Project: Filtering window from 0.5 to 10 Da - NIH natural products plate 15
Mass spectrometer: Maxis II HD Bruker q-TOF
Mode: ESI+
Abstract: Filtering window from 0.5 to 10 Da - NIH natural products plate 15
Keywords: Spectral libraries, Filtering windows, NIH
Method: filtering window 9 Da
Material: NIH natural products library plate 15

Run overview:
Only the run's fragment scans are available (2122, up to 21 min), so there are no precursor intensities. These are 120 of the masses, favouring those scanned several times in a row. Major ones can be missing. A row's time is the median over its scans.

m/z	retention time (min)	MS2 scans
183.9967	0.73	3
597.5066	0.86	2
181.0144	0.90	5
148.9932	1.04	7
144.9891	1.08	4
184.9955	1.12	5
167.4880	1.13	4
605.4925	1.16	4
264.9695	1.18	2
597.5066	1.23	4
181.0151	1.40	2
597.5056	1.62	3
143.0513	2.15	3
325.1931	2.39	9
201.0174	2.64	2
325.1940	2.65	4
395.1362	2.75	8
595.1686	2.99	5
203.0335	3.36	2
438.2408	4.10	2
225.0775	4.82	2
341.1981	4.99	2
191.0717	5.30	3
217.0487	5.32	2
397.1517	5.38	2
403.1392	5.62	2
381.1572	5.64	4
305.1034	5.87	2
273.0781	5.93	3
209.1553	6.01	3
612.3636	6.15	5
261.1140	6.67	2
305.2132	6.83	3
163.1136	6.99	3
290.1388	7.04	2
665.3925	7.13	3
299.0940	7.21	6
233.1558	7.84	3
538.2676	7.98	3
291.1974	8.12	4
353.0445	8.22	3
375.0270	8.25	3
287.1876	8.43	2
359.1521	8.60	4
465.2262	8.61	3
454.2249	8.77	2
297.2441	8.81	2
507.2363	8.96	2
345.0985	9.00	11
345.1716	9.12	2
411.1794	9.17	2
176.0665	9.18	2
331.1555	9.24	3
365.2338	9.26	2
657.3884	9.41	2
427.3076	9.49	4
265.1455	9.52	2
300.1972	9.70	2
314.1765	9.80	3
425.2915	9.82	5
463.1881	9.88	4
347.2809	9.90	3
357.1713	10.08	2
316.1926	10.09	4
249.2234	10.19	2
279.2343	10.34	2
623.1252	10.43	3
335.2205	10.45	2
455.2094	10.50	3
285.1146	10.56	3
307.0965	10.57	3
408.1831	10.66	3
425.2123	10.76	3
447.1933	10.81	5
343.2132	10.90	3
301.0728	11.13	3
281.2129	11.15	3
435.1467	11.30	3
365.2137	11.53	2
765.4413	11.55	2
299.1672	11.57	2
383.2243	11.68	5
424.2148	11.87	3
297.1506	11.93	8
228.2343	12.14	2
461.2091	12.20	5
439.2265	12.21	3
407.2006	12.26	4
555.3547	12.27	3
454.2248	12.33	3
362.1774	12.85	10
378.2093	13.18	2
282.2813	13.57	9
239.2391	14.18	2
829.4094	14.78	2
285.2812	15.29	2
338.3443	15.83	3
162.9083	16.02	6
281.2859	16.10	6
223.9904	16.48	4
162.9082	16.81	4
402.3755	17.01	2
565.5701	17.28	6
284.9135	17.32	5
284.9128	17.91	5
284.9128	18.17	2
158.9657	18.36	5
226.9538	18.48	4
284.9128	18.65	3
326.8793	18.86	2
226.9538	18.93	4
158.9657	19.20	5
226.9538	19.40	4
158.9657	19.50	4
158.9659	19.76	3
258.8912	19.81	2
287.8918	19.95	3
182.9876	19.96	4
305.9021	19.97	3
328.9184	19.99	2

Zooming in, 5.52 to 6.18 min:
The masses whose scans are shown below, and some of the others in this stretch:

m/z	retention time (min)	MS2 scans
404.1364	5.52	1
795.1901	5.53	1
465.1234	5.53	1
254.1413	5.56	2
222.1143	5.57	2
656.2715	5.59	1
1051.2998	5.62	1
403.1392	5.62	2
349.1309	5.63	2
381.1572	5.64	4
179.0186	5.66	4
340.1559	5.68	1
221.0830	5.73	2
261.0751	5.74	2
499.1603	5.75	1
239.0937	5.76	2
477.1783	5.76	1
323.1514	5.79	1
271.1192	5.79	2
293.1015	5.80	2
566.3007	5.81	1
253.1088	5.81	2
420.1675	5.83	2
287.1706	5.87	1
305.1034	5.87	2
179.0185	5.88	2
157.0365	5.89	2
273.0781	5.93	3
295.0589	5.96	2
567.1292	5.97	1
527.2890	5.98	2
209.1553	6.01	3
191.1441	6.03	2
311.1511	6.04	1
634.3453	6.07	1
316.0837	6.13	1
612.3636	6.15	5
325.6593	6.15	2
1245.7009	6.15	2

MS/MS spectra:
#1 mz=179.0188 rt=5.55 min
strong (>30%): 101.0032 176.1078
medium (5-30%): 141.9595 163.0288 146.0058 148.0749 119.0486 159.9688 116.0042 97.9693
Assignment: Composition C4H12NaO2S2+; not identified further. A better scan would help confirm this. Confidence 0.91.
Assigned peaks:
- 101.0032: C2H6NaOS+

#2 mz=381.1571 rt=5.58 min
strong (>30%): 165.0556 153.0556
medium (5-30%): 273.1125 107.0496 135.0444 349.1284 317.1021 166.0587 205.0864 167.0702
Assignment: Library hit: methyl 4-(4,6-dihydroxy-5-methoxy-2,5-dimethyl-3-oxocyclohexen-1-yl)oxy-2-hydroxy-3,6-dimethylbenzoate; C19H24O8; [M+H]+; COC(=O)c1c(C)cc(OC2=C(C)C(=O)C(O)C(C)(OC)C2O)c(C)c1O. The isomer methyl 2-(4,5-dihydroxy-6-methoxy-3,6-dimethyl-2-oxocyclohex-3-en-1-yl)oxy-4-hydroxy-3,6-dimethylbenzoate (COC(=O)c1c(C)cc(O)c(C)c1OC1C(=O)C(C)=C(O)C(O)C1(C)OC) fits about as well.
Assigned peaks:
- 107.0496: C7H7O+
- 135.0444: C8H7O2+
- 153.0556: C8H9O3+
- 165.0556: C9H9O3+
- 167.0702: C9H11O3+
- 205.0864: C12H13O3+
- 273.1125: C16H17O4+
- 317.1021: C17H17O6+
- 349.1284: C18H21O7+

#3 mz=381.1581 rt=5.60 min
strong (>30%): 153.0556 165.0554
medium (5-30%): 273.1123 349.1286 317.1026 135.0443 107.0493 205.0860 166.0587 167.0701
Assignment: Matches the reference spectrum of methyl 4-(4,6-dihydroxy-5-methoxy-2,5-dimethyl-3-oxocyclohexen-1-yl)oxy-2-hydroxy-3,6-dimethylbenzoate. Formula C19H24O8, ion [M+H]+, structure COC(=O)c1c(C)cc(OC2=C(C)C(=O)C(O)C(C)(OC)C2O)c(C)c1O. The spectrum does not separate it from methyl 2-(4,5-dihydroxy-6-methoxy-3,6-dimethyl-2-oxocyclohex-3-en-1-yl)oxy-4-hydroxy-3,6-dimethylbenzoate (COC(=O)c1c(C)cc(O)c(C)c1OC1C(=O)C(C)=C(O)C(O)C1(C)OC). (Benzenoids > Benzene and substituted derivatives).
Assigned peaks:
- 107.0493: C7H7O+
- 135.0443: C8H7O2+
- 153.0556: C8H9O3+
- 165.0554: C9H9O3+
- 167.0701: C9H11O3+
- 205.0860: C12H13O3+
- 273.1123: C16H17O4+
- 317.1026: C17H17O6+
- 349.1286: C18H21O7+

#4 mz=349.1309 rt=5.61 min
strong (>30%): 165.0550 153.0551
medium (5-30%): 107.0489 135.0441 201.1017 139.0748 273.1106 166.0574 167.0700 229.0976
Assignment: Likely formula C18H20O7 ([M+H]+, ion C18H21O7+). Confidence 0.95.
Candidates, with the chance of each:
- COC1(C)C(O)C(=O)C(C)=C2Oc3c(C)c(O)cc(C)c3C(=O)OC21 as [M+H]+: 6%
- Roseopurpurin A, COC1(C)C(O)C(O)=C(C)C(=O)C1Oc1c(C)c(O)cc(C)c1C(=O)O as [M+H-H2O]+: 5%
- Roseopurpurin C, COC1(C)C(O)C(=O)C(C)=C2OC(=O)c3c(C)cc(O)c(C)c3OC21 as [M+H]+: 5%
- none of these: 84%
Assigned peaks:
- 107.0489: C7H7O+
- 135.0441: C8H7O2+
- 139.0748: C8H11O2+
- 153.0551: C8H9O3+
- 165.0550: C9H9O3+
- 167.0700: C9H11O3+

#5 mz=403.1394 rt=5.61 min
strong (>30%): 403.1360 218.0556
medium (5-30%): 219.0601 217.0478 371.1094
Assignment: Appears at about the same time as scan 2, and the two masses fit one molecule, C19H24O8, as [M+H]+ there and [M+Na]+ here. The ion is then C19H24NaO8+.
Assigned peaks:
- 217.0478: C10H10NaO4+
- 218.0556: C10H11NaO4+•
- 371.1094: C18H20NaO7+
- 403.1360: precursor

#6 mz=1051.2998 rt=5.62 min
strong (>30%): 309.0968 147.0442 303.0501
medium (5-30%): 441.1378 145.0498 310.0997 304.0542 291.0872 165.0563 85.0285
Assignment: Likely formula C47H54O27 ([M+H]+, ion C47H55O27+). Confidence 0.96. Class: Flavonoids.
Candidates for C47H54O27 [M+H]+, with the chance of each:
- Camelliquercetiside A, CC1OC(OCC2OC(Oc3c(-c4ccc(O)c(O)c4)oc4cc(O)cc(O)c4c3=O)C(OC(=O)C=Cc3ccc(O)cc3)C(OC3OCC(O)C(O)C3O)C2O)C(O)C(OC2OC(CO)C(O)C(O)C2O)C1O: 11%
- none of these: 89%
Assigned peaks:
- 85.0285: C4H5O2+
- 145.0498: C6H9O4+
- 147.0442: C9H7O2+
- 291.0872: C15H15O6+
- 303.0501: C15H11O7+
- 309.0968: C15H17O7+
- 441.1378: C20H25O11+

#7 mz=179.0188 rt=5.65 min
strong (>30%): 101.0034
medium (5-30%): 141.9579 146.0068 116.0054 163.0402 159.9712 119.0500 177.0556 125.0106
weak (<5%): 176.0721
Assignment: Composition C4H12NaO2S2+; not identified further. A better scan would help confirm this. Confidence 0.91.
Assigned peaks:
- 101.0034: C2H6NaOS+

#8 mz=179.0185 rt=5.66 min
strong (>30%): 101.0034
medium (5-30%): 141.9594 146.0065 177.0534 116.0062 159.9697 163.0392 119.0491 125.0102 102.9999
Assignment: Composition C4H12NaO2S2+; not identified further. A better scan would help confirm this. Confidence 0.91.
Assigned peaks:
- 101.0034: C2H6NaOS+

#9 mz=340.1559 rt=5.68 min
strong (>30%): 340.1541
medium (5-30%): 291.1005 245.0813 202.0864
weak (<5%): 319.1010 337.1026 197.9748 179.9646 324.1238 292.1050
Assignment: Best ion formula, uncertain: C20H22NO4+. A better scan would help confirm this.

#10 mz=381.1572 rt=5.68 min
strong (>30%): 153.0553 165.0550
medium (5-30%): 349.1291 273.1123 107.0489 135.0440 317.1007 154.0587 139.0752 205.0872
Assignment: methyl 4-(4,6-dihydroxy-5-methoxy-2,5-dimethyl-3-oxocyclohexen-1-yl)oxy-2-hydroxy-3,6-dimethylbenzoate, C19H24O8, [M+H]+, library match (level 2). SMILES COC(=O)c1c(C)cc(OC2=C(C)C(=O)C(O)C(C)(OC)C2O)c(C)c1O Ambiguous: methyl 2-(4,5-dihydroxy-6-methoxy-3,6-dimethyl-2-oxocyclohex-3-en-1-yl)oxy-4-hydroxy-3,6-dimethylbenzoate (COC(=O)c1c(C)cc(O)c(C)c1OC1C(=O)C(C)=C(O)C(O)C1(C)OC) fits too.
Assigned peaks:
- 107.0489: C7H7O+
- 135.0440: C8H7O2+
- 139.0752: C8H11O2+
- 153.0553: C8H9O3+
- 165.0550: C9H9O3+
- 205.0872: C12H13O3+
- 273.1123: C16H17O4+
- 349.1291: C18H21O7+

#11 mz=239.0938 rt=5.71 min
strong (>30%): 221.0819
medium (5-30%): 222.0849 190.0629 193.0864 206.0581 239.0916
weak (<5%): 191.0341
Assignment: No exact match. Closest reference: Citrinin, CC1=c2c(C)c(O)c(C(=O)O)c(O)c2=COC1C ([M+H]+ 251.0914), shifted by -12.0000 (-C). Ion C12H15O5+, neutral C12H14O5. Treat the relationship as a lead only.
Assigned peaks:
- 190.0629: C11H10O3+•
- 191.0341: C10H7O4+
- 193.0864: C11H13O3+
- 221.0819: C12H13O4+
- 239.0916: precursor

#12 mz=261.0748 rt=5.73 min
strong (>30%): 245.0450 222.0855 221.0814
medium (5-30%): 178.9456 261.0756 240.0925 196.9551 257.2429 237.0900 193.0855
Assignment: Comes out with scan 11, and together they fit one molecule, C12H14O5, as [M+H]+ there and [M+Na]+ here. So this ion is probably C12H14NaO5+.

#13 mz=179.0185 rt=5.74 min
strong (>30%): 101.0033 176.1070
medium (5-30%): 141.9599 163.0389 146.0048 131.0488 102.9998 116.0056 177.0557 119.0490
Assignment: Composition C4H12NaO2S2+; not identified further. A better scan would help confirm this. Confidence 0.91.
Assigned peaks:
- 101.0033: C2H6NaOS+

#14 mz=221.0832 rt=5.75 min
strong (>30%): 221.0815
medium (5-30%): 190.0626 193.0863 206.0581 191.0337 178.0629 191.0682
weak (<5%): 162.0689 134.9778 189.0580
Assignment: Comes out with scan 11, and the two masses fit one molecule, C12H14O5, as [M+H]+ there and [M+H-H2O]+ here. Tentatively 3,4,5-Trimethoxycinnamic acid, COc1cc(C=CC(=O)O)cc(OC)c1OC (C12H14O5, [M+H-H2O]+). Confidence 0.64. Class: Cinnamic acids and derivatives.
Candidates for C12H14O5 [M+H-H2O]+, with the chance of each:
- 3,4,5-Trimethoxycinnamic acid, COc1cc(C=CC(=O)O)cc(OC)c1OC: 64%
- (4,5,6-trimethoxy-1-benzofuran-2-yl)methanol, COc1cc2oc(CO)cc2c(OC)c1OC: 4%
- 3-(2,3,6-trimethoxyphenyl)prop-2-enoic acid, COc1ccc(OC)c(OC)c1C=CC(=O)O: 3%
- none of these: 29%
Assigned peaks:
- 178.0629: C10H10O3+•
- 190.0626: C11H10O3+•
- 191.0337: C10H7O4+
- 193.0863: C11H13O3+
- 206.0581: C11H10O4+•
- 221.0815: precursor

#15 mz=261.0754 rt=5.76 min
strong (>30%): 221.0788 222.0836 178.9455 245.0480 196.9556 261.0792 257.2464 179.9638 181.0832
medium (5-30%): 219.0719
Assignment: Appears at about the same time as scan 11, and the two masses fit one molecule, C12H14O5, as [M+H]+ there and [M+Na]+ here. The ion is then C12H14NaO5+.

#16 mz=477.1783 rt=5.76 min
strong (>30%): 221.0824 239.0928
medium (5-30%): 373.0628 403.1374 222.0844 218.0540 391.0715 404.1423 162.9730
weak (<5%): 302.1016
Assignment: Appears at about the same time as scan 14, and together they fit one molecule, C12H14O5, as [M+H-H2O]+ there and [2M+H]+ here. The ion is then C24H29O10+.

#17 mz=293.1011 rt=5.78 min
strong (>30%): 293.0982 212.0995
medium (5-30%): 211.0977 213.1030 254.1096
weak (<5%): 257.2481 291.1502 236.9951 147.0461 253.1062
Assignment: Composition C13H18NaO6+; not identified further. This ion alone may not settle the call.

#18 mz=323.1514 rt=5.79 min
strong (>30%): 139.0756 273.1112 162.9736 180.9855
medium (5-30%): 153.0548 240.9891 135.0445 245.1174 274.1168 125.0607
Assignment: Tentatively COC1(C)C(O)C(=O)C(C)=C(Oc2cc(C)cc(O)c2C)C1O (C17H22O6, [M+H]+). Confidence 0.53.
Candidates for C17H22O6 [M+H]+, with the chance of each:
- COC1(C)C(O)C(=O)C(C)=C(Oc2cc(C)cc(O)c2C)C1O: 53%
- Aculeatusquinone C, COC1(C)C(O)C(O)=C(C)C(=O)C1Oc1cc(C)cc(O)c1C: 18%
- none of these: 29%
Assigned peaks:
- 125.0607: C7H9O2+
- 135.0445: C8H7O2+
- 139.0756: C8H11O2+
- 153.0548: C8H9O3+
- 245.1174: C15H17O3+
- 273.1112: C16H17O4+

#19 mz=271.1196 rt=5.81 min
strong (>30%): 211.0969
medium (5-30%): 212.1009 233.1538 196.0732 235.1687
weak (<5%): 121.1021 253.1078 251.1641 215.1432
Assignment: Likely formula C13H18O6 ([M+H]+, ion C13H19O6+). Confidence 0.97.
Candidates for C13H18O6 [M+H]+, with the chance of each:
- COc1cc(CCC(=O)O)c(OC)c(OC)c1OC (in silico): 14%
- none of these: 86%
Assigned peaks:
- 121.1021: C9H13+
- 211.0969: C11H15O4+
- 253.1078: C13H17O5+

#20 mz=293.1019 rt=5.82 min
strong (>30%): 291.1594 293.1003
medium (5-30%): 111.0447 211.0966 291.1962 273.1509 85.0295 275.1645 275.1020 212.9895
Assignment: Comes out with scan 19, and the two masses fit one molecule, C13H18O6, as [M+H]+ there and [M+Na]+ here. That would make the ion C13H18NaO6+.

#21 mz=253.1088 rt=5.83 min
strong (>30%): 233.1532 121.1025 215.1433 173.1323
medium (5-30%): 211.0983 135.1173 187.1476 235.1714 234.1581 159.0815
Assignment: Appears at about the same time as scan 19, and together they fit one molecule, C13H18O6, as [M+H]+ there and [M+H-H2O]+ here. So this ion is probably C13H17O5+.

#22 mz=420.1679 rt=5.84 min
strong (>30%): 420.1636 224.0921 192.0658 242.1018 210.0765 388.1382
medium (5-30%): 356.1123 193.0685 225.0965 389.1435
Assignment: Likely formula C21H25NO8 ([M+H]+, ion C21H26NO8+). Confidence 0.99. Class: Benzene and substituted derivatives.
Candidates for C21H25NO8 [M+H]+, with the chance of each:
- COC(=O)C1=C(C)N=C(C)C(C(=O)OC)C1c1cc(C(=O)OC)c(OC)cc1OC: 11%
- none of these: 89%
Assigned peaks:
- 192.0658: C10H10NO3+
- 210.0765: C10H12NO4+
- 224.0921: C11H14NO4+
- 242.1018: C11H16NO5+
- 356.1123: C19H18NO6+
- 388.1382: C20H22NO7+
- 420.1636: precursor

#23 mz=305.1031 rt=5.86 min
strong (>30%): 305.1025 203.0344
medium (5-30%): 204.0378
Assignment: Best ion formula, uncertain: C16H17O6+. A better scan would help confirm this. Confidence 0.72.
Assigned peaks:
- 203.0344: C11H7O4+
- 305.1025: precursor

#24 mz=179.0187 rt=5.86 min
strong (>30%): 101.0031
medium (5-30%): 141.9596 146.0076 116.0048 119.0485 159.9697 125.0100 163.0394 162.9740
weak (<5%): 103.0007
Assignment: Best ion formula, uncertain: C4H12NaO2S2+. A better scan would help confirm this. Confidence 0.88.
Assigned peaks:
- 101.0031: C2H6NaOS+
- 125.0100: C3H9OS2+

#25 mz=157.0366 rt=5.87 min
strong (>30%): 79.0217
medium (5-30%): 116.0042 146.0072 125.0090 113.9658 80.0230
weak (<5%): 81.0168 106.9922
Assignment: Composition C4H13O2S2+; not identified further. A better scan would help confirm this. Confidence 0.95.
Assigned peaks:
- 79.0217: C2H7OS+
- 125.0090: C3H9OS2+

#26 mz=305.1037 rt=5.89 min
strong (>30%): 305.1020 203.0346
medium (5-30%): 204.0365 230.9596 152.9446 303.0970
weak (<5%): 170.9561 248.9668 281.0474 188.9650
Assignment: Best ion formula, uncertain: C16H17O6+. A better scan would help confirm this. Confidence 0.78.
Assigned peaks:
- 203.0346: C11H7O4+

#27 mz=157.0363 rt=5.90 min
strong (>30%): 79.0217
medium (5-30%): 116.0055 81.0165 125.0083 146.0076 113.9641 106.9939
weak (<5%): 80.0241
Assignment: Composition C4H13O2S2+; not identified further. A better scan would help confirm this. Confidence 0.95.
Assigned peaks:
- 79.0217: C2H7OS+
- 125.0083: C3H9OS2+

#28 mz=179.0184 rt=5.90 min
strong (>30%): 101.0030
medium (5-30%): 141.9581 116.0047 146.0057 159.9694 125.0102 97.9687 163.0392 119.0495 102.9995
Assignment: Composition C4H12NaO2S2+; not identified further. A better scan would help confirm this. Confidence 0.91.
Assigned peaks:
- 101.0030: C2H6NaOS+

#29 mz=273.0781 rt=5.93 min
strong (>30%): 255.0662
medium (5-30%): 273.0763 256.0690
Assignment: Likely formula C15H12O5 ([M+H]+, ion C15H13O5+). Confidence 0.88.
Candidates for C15H12O5 [M+H]+, with the chance of each:
- Toralactone, COc1cc(O)c2c(O)c3c(=O)oc(C)cc3cc2c1: 9%
- CC1=Cc2cc3c(c(O)c2C(C)O1)C(=O)C=C(O)C3=O: 4%
- alternariol monomethyl ether, COc1cc(O)c2c(=O)oc3cc(O)cc(C)c3c2c1: 3%
- none of these: 84%
Assigned peaks:
- 255.0662: C15H11O4+
- 273.0763: precursor

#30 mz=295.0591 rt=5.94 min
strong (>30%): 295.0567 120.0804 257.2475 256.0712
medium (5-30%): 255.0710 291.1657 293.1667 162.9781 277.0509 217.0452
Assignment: Appears at about the same time as scan 29, and the two masses fit one molecule, C15H12O5, as [M+H]+ there and [M+Na]+ here. From this scan alone: Low-mass fragments fit 120.0804 C8H10N+. Often a marker: 120.0804 (phenylalanine immonium); isomers are possible.

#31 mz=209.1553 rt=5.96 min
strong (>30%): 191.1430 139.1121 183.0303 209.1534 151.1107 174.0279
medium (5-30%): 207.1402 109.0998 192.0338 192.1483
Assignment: Likely formula C13H20O2 ([M+H]+, ion C13H21O2+).

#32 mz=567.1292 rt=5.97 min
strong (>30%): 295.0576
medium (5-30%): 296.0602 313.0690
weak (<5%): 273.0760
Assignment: Comes out with scan 29, and together they fit one molecule, C15H12O5, as [M+H]+ there and [2M+Na]+ here. The ion is then C30H24NaO10+.
Assigned peaks:
- 273.0760: C15H13O5+
- 295.0576: C15H12NaO5+
- 313.0690: C15H14NaO6+

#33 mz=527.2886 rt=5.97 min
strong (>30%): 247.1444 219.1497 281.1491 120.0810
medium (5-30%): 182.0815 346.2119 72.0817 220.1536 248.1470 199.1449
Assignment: Tentatively Bilaid B, CC(C)C(NC(=O)C(N)Cc1ccccc1)C(=O)NC(C(=O)NC(Cc1ccc(O)cc1)C(=O)O)C(C)C or a related isomer (C28H38N4O6, [M+H]+). Confidence 0.64. Class: Carboxylic acids and derivatives.
Assigned peaks:
- 72.0817: C4H10N+
- 120.0810: C8H10N+
- 182.0815: C9H12NO3+
- 199.1449: C10H19N2O2+
- 219.1497: C13H19N2O+
- 247.1444: C14H19N2O2+
- 281.1491: C14H21N2O4+
- 346.2119: C19H28N3O3+

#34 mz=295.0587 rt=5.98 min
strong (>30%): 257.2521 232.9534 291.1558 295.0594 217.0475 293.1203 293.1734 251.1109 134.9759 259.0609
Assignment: Elutes with scan 29, and the two masses fit one molecule, C15H12O5, as [M+H]+ there and [M+Na]+ here. So this ion is probably C15H12NaO5+.

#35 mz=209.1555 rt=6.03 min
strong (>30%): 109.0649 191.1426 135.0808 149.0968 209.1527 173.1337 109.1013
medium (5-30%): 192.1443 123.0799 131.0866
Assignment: Composition C13H21O2+; not identified further. Confidence 1.00.
Assigned peaks:
- 109.0649: C7H9O+
- 109.1013: C8H13+
- 123.0799: C8H11O+
- 131.0866: C10H11+
- 135.0808: C9H11O+
- 149.0968: C10H13O+
- 173.1337: C13H17+
- 191.1426: C13H19O+
- 209.1527: precursor

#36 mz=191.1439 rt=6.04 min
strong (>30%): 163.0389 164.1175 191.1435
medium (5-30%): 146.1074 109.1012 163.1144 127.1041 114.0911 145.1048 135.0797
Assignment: Best ion formula, uncertain: C13H19O+. A better scan would help confirm this. Much of the strong signal is not assigned to this ion.

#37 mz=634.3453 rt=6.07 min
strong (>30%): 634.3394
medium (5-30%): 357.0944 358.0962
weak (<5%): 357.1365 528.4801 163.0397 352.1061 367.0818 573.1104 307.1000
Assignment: Likely Destruxin Ed1, CCC(C)C1NC(=O)C2CCCN2C(=O)C(CC(O)CO)OC(=O)CCNC(=O)C(C)N(C)C(=O)C(C(C)C)N(C)C1=O or a close isomer (C29H49N5O9, [M+Na]+). Confidence 0.78. Class: Peptidomimetics. This ion alone may not settle the call.
Assigned peaks:
- 163.0397: C9H7O3+
- 634.3394: precursor

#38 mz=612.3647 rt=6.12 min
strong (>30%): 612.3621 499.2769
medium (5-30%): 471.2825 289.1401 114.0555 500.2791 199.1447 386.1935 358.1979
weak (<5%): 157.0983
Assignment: Comes out with scan 37, and together they fit one molecule, C29H49N5O9, as [M+Na]+ there and [M+H]+ here. Destruxin Ed1, C29H49N5O9, [M+H]+, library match (level 2). SMILES CCC(C)C1NC(=O)C2CCCN2C(=O)C(CC(O)CO)OC(=O)CCNC(=O)C(C)N(C)C(=O)C(C(C)C)N(C)C1=O No standard was run, so an isomer is possible. Belongs to Organic acids and derivatives / Peptidomimetics.
Assigned peaks:
- 114.0555: C5H8NO2+
- 157.0983: C7H13N2O2+
- 199.1447: C10H19N2O2+
- 289.1401: C12H21N2O6+
- 358.1979: C16H28N3O6+
- 386.1935: C17H28N3O7+
- 471.2825: C22H39N4O7+
- 499.2769: C23H39N4O8+
- 612.3621: precursor

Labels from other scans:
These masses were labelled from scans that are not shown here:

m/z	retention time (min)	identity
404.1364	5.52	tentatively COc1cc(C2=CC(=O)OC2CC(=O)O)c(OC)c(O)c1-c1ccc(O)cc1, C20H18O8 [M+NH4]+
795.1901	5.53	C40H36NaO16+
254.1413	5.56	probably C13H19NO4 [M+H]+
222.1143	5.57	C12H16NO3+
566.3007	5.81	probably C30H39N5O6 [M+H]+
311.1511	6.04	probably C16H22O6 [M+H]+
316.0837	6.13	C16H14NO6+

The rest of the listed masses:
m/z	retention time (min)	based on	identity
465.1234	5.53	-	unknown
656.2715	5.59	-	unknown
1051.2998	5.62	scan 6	probably C47H54O27 [M+H]+
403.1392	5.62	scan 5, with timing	probably [M+Na]+ of the molecule that gives 381.1572 (C19H24O8)
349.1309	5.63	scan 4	probably C18H20O7 [M+H]+
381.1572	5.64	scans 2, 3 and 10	putatively methyl 4-(4,6-dihydroxy-5-methoxy-2,5-dimethyl-3-oxocyclohexen-1-yl)oxy-2-hydroxy-3,6-dimethylbenzoate or an isomer, C19H24O8 [M+H]+
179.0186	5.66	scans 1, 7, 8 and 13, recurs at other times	probably C4H12NaO2S2+ (perhaps background, or a peak's tail)
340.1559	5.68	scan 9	tentatively C20H22NO4+
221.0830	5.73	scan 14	tentatively 3,4,5-Trimethoxycinnamic acid, C12H14O5 [M+H-H2O]+
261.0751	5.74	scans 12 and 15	tentatively C12H14NaO5+ (the spectrum may be mixed)
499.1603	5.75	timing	probably [2M+Na]+ of the molecule that gives 221.0830 (tentatively 3,4,5-Trimethoxycinnamic acid)
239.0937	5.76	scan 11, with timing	probably [M+H]+ of the molecule that gives 221.0830 (tentatively 3,4,5-Trimethoxycinnamic acid)
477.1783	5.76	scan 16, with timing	probably [2M+H]+ of the molecule that gives 221.0830 (tentatively 3,4,5-Trimethoxycinnamic acid)
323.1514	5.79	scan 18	tentatively COC1(C)C(O)C(=O)C(C)=C(Oc2cc(C)cc(O)c2C)C1O, C17H22O6 [M+H]+
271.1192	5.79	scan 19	probably C13H18O6 [M+H]+
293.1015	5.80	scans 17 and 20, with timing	probably [M+Na]+ of the molecule that gives 271.1192 (C13H18O6)
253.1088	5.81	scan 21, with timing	probably [M+H-H2O]+ of the molecule that gives 271.1192 (C13H18O6)
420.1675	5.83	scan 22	probably C21H25NO8 [M+H]+
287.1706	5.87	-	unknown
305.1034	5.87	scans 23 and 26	tentatively C16H17O6+
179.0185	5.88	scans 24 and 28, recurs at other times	tentatively C4H12NaO2S2+ (perhaps background, or a peak's tail)
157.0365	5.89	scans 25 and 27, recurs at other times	probably C4H13O2S2+ (perhaps background, or a peak's tail)
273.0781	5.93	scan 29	probably C15H12O5 [M+H]+
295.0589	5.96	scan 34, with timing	probably [M+Na]+ of the molecule that gives 273.0781 (C15H12O5)
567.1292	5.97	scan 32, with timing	probably [2M+Na]+ of the molecule that gives 273.0781 (C15H12O5)
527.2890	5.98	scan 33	tentatively Bilaid B or an isomer, C28H38N4O6 [M+H]+
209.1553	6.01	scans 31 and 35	probably C13H20O2 [M+H]+
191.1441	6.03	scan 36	tentatively C13H19O+ (the spectrum may be mixed)
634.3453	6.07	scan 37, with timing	probably [M+Na]+ of the molecule that gives 612.3636 (putatively Destruxin Ed1 or an isomer)
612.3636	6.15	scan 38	putatively Destruxin Ed1 or an isomer, C29H49N5O9 [M+H]+
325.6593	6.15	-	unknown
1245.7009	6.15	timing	probably [2M+Na]+ of the molecule that gives 612.3636 (putatively Destruxin Ed1 or an isomer)

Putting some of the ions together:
- At 5.64 min, 2 masses probably come from one molecule, putatively methyl 4-(4,6-dihydroxy-5-methoxy-2,5-dimethyl-3-oxocyclohexen-1-yl)oxy-2-hydroxy-3,6-dimethylbenzoate or an isomer (C19H24O8): 381.1572 [M+H]+ and 403.1392 [M+Na]+.
- At 5.73 min, 4 masses probably come from one molecule, tentatively 3,4,5-Trimethoxycinnamic acid (C12H14O5): 221.0830 [M+H-H2O]+, 239.0937 [M+H]+, 477.1783 [2M+H]+ and 499.1603 [2M+Na]+.
- At 5.79 min, 3 masses probably come from one molecule, C13H18O6: 271.1192 [M+H]+, 293.1015 [M+Na]+ and 253.1088 [M+H-H2O]+.
- At 5.93 min, 3 masses probably come from one molecule, C15H12O5: 273.0781 [M+H]+, 295.0589 [M+Na]+ and 567.1292 [2M+Na]+.
- At 6.15 min, 3 masses probably come from one molecule, putatively Destruxin Ed1 or an isomer (C29H49N5O9): 612.3636 [M+H]+, 634.3453 [M+Na]+ and 1245.7009 [2M+Na]+.